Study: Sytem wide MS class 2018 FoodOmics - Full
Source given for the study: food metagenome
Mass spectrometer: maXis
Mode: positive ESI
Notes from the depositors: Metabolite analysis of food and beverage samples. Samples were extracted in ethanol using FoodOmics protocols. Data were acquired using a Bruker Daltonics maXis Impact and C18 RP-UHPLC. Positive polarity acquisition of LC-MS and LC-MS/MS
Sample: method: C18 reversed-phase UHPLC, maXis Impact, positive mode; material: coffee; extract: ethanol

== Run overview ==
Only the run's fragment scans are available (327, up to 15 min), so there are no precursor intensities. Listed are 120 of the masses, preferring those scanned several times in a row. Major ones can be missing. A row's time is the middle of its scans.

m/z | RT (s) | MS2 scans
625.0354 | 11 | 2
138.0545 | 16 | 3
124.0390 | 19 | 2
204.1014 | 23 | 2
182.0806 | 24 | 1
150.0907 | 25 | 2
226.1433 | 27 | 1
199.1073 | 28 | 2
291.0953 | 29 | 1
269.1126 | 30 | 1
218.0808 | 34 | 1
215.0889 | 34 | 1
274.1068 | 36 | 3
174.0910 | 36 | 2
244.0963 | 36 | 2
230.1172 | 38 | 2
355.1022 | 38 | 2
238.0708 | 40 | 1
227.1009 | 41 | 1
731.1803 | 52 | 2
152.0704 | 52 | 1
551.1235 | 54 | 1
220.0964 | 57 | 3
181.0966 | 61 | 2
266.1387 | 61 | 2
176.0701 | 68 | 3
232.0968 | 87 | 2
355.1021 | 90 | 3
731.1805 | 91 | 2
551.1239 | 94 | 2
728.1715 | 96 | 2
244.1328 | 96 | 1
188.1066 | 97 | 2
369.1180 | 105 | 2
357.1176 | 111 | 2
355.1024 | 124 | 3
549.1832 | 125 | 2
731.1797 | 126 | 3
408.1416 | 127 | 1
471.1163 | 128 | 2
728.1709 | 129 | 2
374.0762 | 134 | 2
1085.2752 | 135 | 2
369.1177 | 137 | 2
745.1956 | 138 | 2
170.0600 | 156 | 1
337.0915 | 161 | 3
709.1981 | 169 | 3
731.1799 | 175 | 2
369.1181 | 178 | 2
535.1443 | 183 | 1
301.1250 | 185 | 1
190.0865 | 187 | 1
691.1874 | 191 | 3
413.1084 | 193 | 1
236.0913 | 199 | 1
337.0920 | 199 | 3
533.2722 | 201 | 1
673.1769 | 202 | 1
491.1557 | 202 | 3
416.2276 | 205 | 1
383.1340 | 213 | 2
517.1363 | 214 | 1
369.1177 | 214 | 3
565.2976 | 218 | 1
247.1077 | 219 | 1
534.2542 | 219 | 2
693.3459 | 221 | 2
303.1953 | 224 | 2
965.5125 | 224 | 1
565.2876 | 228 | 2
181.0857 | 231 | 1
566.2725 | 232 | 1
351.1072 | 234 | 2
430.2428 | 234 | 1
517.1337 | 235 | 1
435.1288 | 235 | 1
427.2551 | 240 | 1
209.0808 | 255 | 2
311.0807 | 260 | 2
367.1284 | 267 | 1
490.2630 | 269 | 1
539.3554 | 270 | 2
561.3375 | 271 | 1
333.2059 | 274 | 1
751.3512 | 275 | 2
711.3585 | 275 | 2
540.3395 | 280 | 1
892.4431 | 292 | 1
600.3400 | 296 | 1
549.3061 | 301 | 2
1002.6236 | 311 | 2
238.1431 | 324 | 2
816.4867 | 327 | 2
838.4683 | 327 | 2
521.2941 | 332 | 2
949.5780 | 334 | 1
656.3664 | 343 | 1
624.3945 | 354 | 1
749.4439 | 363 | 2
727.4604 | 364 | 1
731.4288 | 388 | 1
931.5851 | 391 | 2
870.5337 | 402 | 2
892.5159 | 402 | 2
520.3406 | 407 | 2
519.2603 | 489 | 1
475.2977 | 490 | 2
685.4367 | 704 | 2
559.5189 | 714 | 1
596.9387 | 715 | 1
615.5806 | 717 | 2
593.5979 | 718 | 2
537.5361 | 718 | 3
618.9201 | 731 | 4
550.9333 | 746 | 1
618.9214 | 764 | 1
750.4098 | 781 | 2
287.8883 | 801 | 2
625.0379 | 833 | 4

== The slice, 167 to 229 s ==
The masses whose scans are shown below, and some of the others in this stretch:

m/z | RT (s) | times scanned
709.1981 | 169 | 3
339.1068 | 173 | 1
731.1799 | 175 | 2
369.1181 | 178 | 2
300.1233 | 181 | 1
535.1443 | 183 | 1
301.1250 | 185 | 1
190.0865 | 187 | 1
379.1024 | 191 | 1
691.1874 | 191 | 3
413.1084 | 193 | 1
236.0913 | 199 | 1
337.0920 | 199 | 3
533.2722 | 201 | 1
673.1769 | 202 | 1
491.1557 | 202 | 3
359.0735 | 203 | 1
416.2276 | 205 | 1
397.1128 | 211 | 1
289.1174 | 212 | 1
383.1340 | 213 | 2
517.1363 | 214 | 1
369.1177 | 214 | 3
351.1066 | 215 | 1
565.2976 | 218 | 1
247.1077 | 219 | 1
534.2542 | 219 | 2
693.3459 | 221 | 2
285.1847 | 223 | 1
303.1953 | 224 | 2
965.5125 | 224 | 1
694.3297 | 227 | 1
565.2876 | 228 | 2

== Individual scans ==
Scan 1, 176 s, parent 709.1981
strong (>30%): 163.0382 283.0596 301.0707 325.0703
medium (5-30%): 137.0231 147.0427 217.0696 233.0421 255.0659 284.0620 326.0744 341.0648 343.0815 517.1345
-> Assigned product ions: 325.0703 C18H13O6+, 301.0707 C16H13O6+, 283.0596 C16H11O5+, 233.0421 C12H9O5+, 163.0382 C9H7O3+, 137.0231 C7H5O3+. Ion C32H37O18+, likely [M+H]+ of C32H36O18; structure open.

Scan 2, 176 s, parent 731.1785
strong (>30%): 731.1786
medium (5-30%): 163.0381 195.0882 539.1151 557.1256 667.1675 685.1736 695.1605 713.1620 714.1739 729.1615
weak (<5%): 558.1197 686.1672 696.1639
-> Mass differences fit CH2O2 to 685.1736. Peaks explained: 713.1620 C32H34NaO17+, 685.1736 C31H34NaO16+, 163.0381 C9H7O3+. Ion C32H36NaO18+, likely [M+Na]+ of C32H36O18; structure open.
Chance of each structure for C32H36O18 [M+Na]+:
O=C(OC1CC(O)(C(=O)O)CC(O)C1O)C1C(C(=O)OC2CC(O)(C(=O)O)CC(O)C2O)C(c2ccc(O)c(O)c2)C1c1ccc(O)c(O)c1 (48%)
something else (52%)

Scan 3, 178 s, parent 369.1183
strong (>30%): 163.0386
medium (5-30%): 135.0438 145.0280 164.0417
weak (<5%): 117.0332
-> Assigned product ions: 163.0386 C9H7O3+, 145.0280 C9H5O2+, 135.0438 C8H7O2+, 117.0332 C8H5O+. Ion C17H21O9+, likely [M+H]+ of C17H20O9; structure open.

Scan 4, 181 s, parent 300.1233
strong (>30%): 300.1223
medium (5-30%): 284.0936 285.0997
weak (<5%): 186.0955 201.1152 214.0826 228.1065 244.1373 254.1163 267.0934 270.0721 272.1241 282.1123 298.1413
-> Mass differences fit H2O to 282.1123, CH2O2 to 254.1163. Ion formula C17H18NO4+; adduct and structure open. This scan alone may not settle the call.

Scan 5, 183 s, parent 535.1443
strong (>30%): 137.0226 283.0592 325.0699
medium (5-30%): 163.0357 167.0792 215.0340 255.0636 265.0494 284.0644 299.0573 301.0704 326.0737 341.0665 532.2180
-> Fragments: 325.0699 C18H13O6+, 283.0592 C16H11O5+, 137.0226 C7H5O3+. Tentative composition C25H27O13+.

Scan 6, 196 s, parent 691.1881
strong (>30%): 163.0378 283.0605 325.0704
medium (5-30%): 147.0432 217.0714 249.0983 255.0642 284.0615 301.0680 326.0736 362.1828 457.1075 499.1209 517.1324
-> Fragment formulas: 283.0605 C16H11O5+, 163.0378 C9H7O3+. Tentative composition C32H35O17+.

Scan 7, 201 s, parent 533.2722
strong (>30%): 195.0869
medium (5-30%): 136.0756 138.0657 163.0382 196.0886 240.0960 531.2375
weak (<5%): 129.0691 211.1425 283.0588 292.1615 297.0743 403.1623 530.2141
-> Ion C25H37N6O7+, likely [M+H]+ of C25H36N6O7; structure open. Class: Polypeptides. This scan alone may not settle the call.

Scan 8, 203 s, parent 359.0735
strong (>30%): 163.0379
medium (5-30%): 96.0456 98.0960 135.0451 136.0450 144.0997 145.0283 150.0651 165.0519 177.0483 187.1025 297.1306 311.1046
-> Assigned product ions: 165.0519 C7H10NaO3+, 163.0379 C9H7O3+, 145.0283 C9H5O2+. Tentatively Dattelic acid, O=C(C=Cc1ccc(O)c(O)c1)OC1CC(C(=O)O)=CC(O)C1O or a related isomer (C16H16O8, [M+Na]+).
Chance of each structure for C16H16O8 [M+Na]+:
Dattelic acid, O=C(C=Cc1ccc(O)c(O)c1)OC1CC(C(=O)O)=CC(O)C1O (21%)
3-Caffeoylquinic acid lactone, O=C(C=Cc1ccc(O)c(O)c1)OC1CC2(O)CC(OC2=O)C1O (8%)
O=C(C=Cc1ccc(O)c(O)c1)OC(=O)C1=CC(O)C(O)C(O)C1 (6%)
O=C(C=Cc1ccc(O)c(O)c1)OC12CC(O)C(O)C(C1)OC2=O (6%)
4-o-caffeoylshikimic acid, O=C(C=Cc1ccc(O)c(O)c1)OC1C(O)C=C(C(=O)O)CC1O (6%)
something else (53%)

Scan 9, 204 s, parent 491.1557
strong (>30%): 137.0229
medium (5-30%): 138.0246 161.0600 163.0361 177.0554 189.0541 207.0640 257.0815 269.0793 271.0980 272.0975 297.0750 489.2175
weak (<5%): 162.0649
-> Peaks explained: 189.0541 C11H9O3+, 137.0229 C7H5O3+. Tentative composition C24H27O11+.

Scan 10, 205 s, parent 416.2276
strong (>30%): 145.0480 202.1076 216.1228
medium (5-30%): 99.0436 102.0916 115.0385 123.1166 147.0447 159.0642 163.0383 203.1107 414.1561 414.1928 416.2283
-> Ion C20H34NO8+, likely [M+H]+ of C20H33NO8; structure open. This scan alone may not settle the call.

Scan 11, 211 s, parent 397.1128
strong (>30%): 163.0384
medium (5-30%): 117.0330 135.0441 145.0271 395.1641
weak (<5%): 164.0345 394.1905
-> Ion C18H21O10+, likely [M+H]+ of C18H20O10; structure open.
Chance of each structure for C18H20O10 [M+H]+:
COC(=O)C12CC(O)C(O)C(O1)C(COC(=O)C=Cc1ccc(O)c(O)c1)O2 (10%)
CC(=O)OC1(C(=O)O)CC(O)C(OC(=O)C=Cc2ccc(O)c(O)c2)C(O)C1 (4%)
CC(=O)OC1C(O)CC(O)(C(=O)O)CC1OC(=O)C=Cc1ccc(O)c(O)c1 (3%)
something else (83%)

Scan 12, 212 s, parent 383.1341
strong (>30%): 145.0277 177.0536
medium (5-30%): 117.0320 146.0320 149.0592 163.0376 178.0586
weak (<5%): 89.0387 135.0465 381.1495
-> Tentatively Methyl 3-O-feruloylquinate, COC(=O)C1(O)CC(O)C(O)C(OC(=O)C=Cc2ccc(O)c(OC)c2)C1 or a related isomer (C18H22O9, [M+H]+).
Chance of each structure for C18H22O9 [M+H]+:
Methyl 3-O-feruloylquinate, COC(=O)C1(O)CC(O)C(O)C(OC(=O)C=Cc2ccc(O)c(OC)c2)C1 (20%)
COC(=O)C1(O)CC(O)C(OC(=O)C=Cc2ccc(O)c(OC)c2)C(O)C1 (11%)
something else (69%)

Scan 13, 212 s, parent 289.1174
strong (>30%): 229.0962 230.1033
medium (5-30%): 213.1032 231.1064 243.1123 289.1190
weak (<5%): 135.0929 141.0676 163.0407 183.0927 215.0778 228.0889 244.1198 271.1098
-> Mass differences fit CH2O2 to 243.1123, C2H4O2 to 229.0962. Assigned ions: 243.1123 C14H15N2O2+, 229.0962 C13H13N2O2+. Ion C15H17N2O4+, likely [M+H]+ of C15H16N2O4; structure open.

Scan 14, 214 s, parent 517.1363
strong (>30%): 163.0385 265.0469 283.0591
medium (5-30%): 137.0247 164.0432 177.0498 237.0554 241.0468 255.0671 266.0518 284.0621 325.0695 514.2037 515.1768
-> Fragments: 325.0695 C18H13O6+, 283.0591 C16H11O5+, 265.0469 C16H9O4+, 237.0554 C15H9O3+, 163.0385 C9H7O3+. Ion C25H25O12+, likely [M+H]+ of C25H24O12; structure open.
Chance of each structure for C25H24O12 [M+H]+:
O=C(C=Cc1ccc2c(c1)OC(=O)CC(c1ccc(O)c(O)c1)O2)OC1CC(O)(C(=O)O)CC(O)C1O (in silico) (8%)
Cynarin, O=C(C=Cc1ccc(O)c(O)c1)OC1CC(OC(=O)C=Cc2ccc(O)c(O)c2)(C(=O)O)CC(O)C1O (7%)
3,4-di-O-caffeoylquinic acid, O=C(C=Cc1ccc(O)c(O)c1)OC1CC(O)(C(=O)O)CC(O)C1OC(=O)C=Cc1ccc(O)c(O)c1 (6%)
Isochlorogenic acid A, O=C(C=Cc1ccc(O)c(O)c1)OC1CC(O)(C(=O)O)CC(OC(=O)C=Cc2ccc(O)c(O)c2)C1O (5%)
something else (74%)

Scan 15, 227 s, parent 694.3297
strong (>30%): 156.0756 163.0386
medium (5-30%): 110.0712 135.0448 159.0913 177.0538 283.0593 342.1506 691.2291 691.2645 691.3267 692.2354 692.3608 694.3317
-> Assigned product ions: 163.0386 C9H7O3+, 159.0913 C10H11N2+, 156.0756 C6H10N3O2+, 135.0448 C8H7O2+. Tentative composition C33H44N9O8+.

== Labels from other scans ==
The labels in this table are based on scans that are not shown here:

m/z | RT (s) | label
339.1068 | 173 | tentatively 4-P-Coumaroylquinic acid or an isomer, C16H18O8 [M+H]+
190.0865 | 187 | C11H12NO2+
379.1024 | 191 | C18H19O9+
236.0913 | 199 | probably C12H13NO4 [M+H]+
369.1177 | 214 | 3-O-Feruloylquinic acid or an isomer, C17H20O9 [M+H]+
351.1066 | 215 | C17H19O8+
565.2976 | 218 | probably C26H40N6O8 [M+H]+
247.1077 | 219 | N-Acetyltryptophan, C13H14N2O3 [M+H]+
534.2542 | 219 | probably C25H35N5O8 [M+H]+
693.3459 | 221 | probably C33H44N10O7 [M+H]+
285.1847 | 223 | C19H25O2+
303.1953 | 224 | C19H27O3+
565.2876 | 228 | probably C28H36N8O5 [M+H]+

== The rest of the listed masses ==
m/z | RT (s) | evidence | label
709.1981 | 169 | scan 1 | probably C32H36O18 [M+H]+
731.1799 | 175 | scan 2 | probably C32H36O18 [M+Na]+
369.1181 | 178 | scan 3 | probably C17H20O9 [M+H]+
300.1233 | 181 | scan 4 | probably C17H18NO4+
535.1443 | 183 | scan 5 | tentatively C25H27O13+
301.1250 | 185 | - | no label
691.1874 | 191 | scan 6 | tentatively C32H35O17+
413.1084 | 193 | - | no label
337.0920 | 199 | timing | probably [M+H]+ of the molecule that gives 359.0735 (tentatively Dattelic acid or an isomer)
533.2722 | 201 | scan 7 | probably C25H36N6O7 [M+H]+
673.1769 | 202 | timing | probably [2M+H]+ of the molecule that gives 359.0735 (tentatively Dattelic acid or an isomer)
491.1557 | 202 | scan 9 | tentatively C24H27O11+
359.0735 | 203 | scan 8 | tentatively Dattelic acid or an isomer, C16H16O8 [M+Na]+
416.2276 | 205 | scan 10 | probably C20H33NO8 [M+H]+
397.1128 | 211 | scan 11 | probably C18H20O10 [M+H]+
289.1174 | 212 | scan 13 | probably C15H16N2O4 [M+H]+
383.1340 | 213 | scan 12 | tentatively Methyl 3-O-feruloylquinate or an isomer, C18H22O9 [M+H]+
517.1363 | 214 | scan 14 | probably C25H24O12 [M+H]+
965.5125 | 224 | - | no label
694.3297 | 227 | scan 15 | tentatively C33H44N9O8+

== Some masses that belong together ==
- At 203 s, 3 masses probably come from one molecule, tentatively Dattelic acid or an isomer (C16H16O8): 359.0735 [M+Na]+, 337.0920 [M+H]+ and 673.1769 [2M+H]+.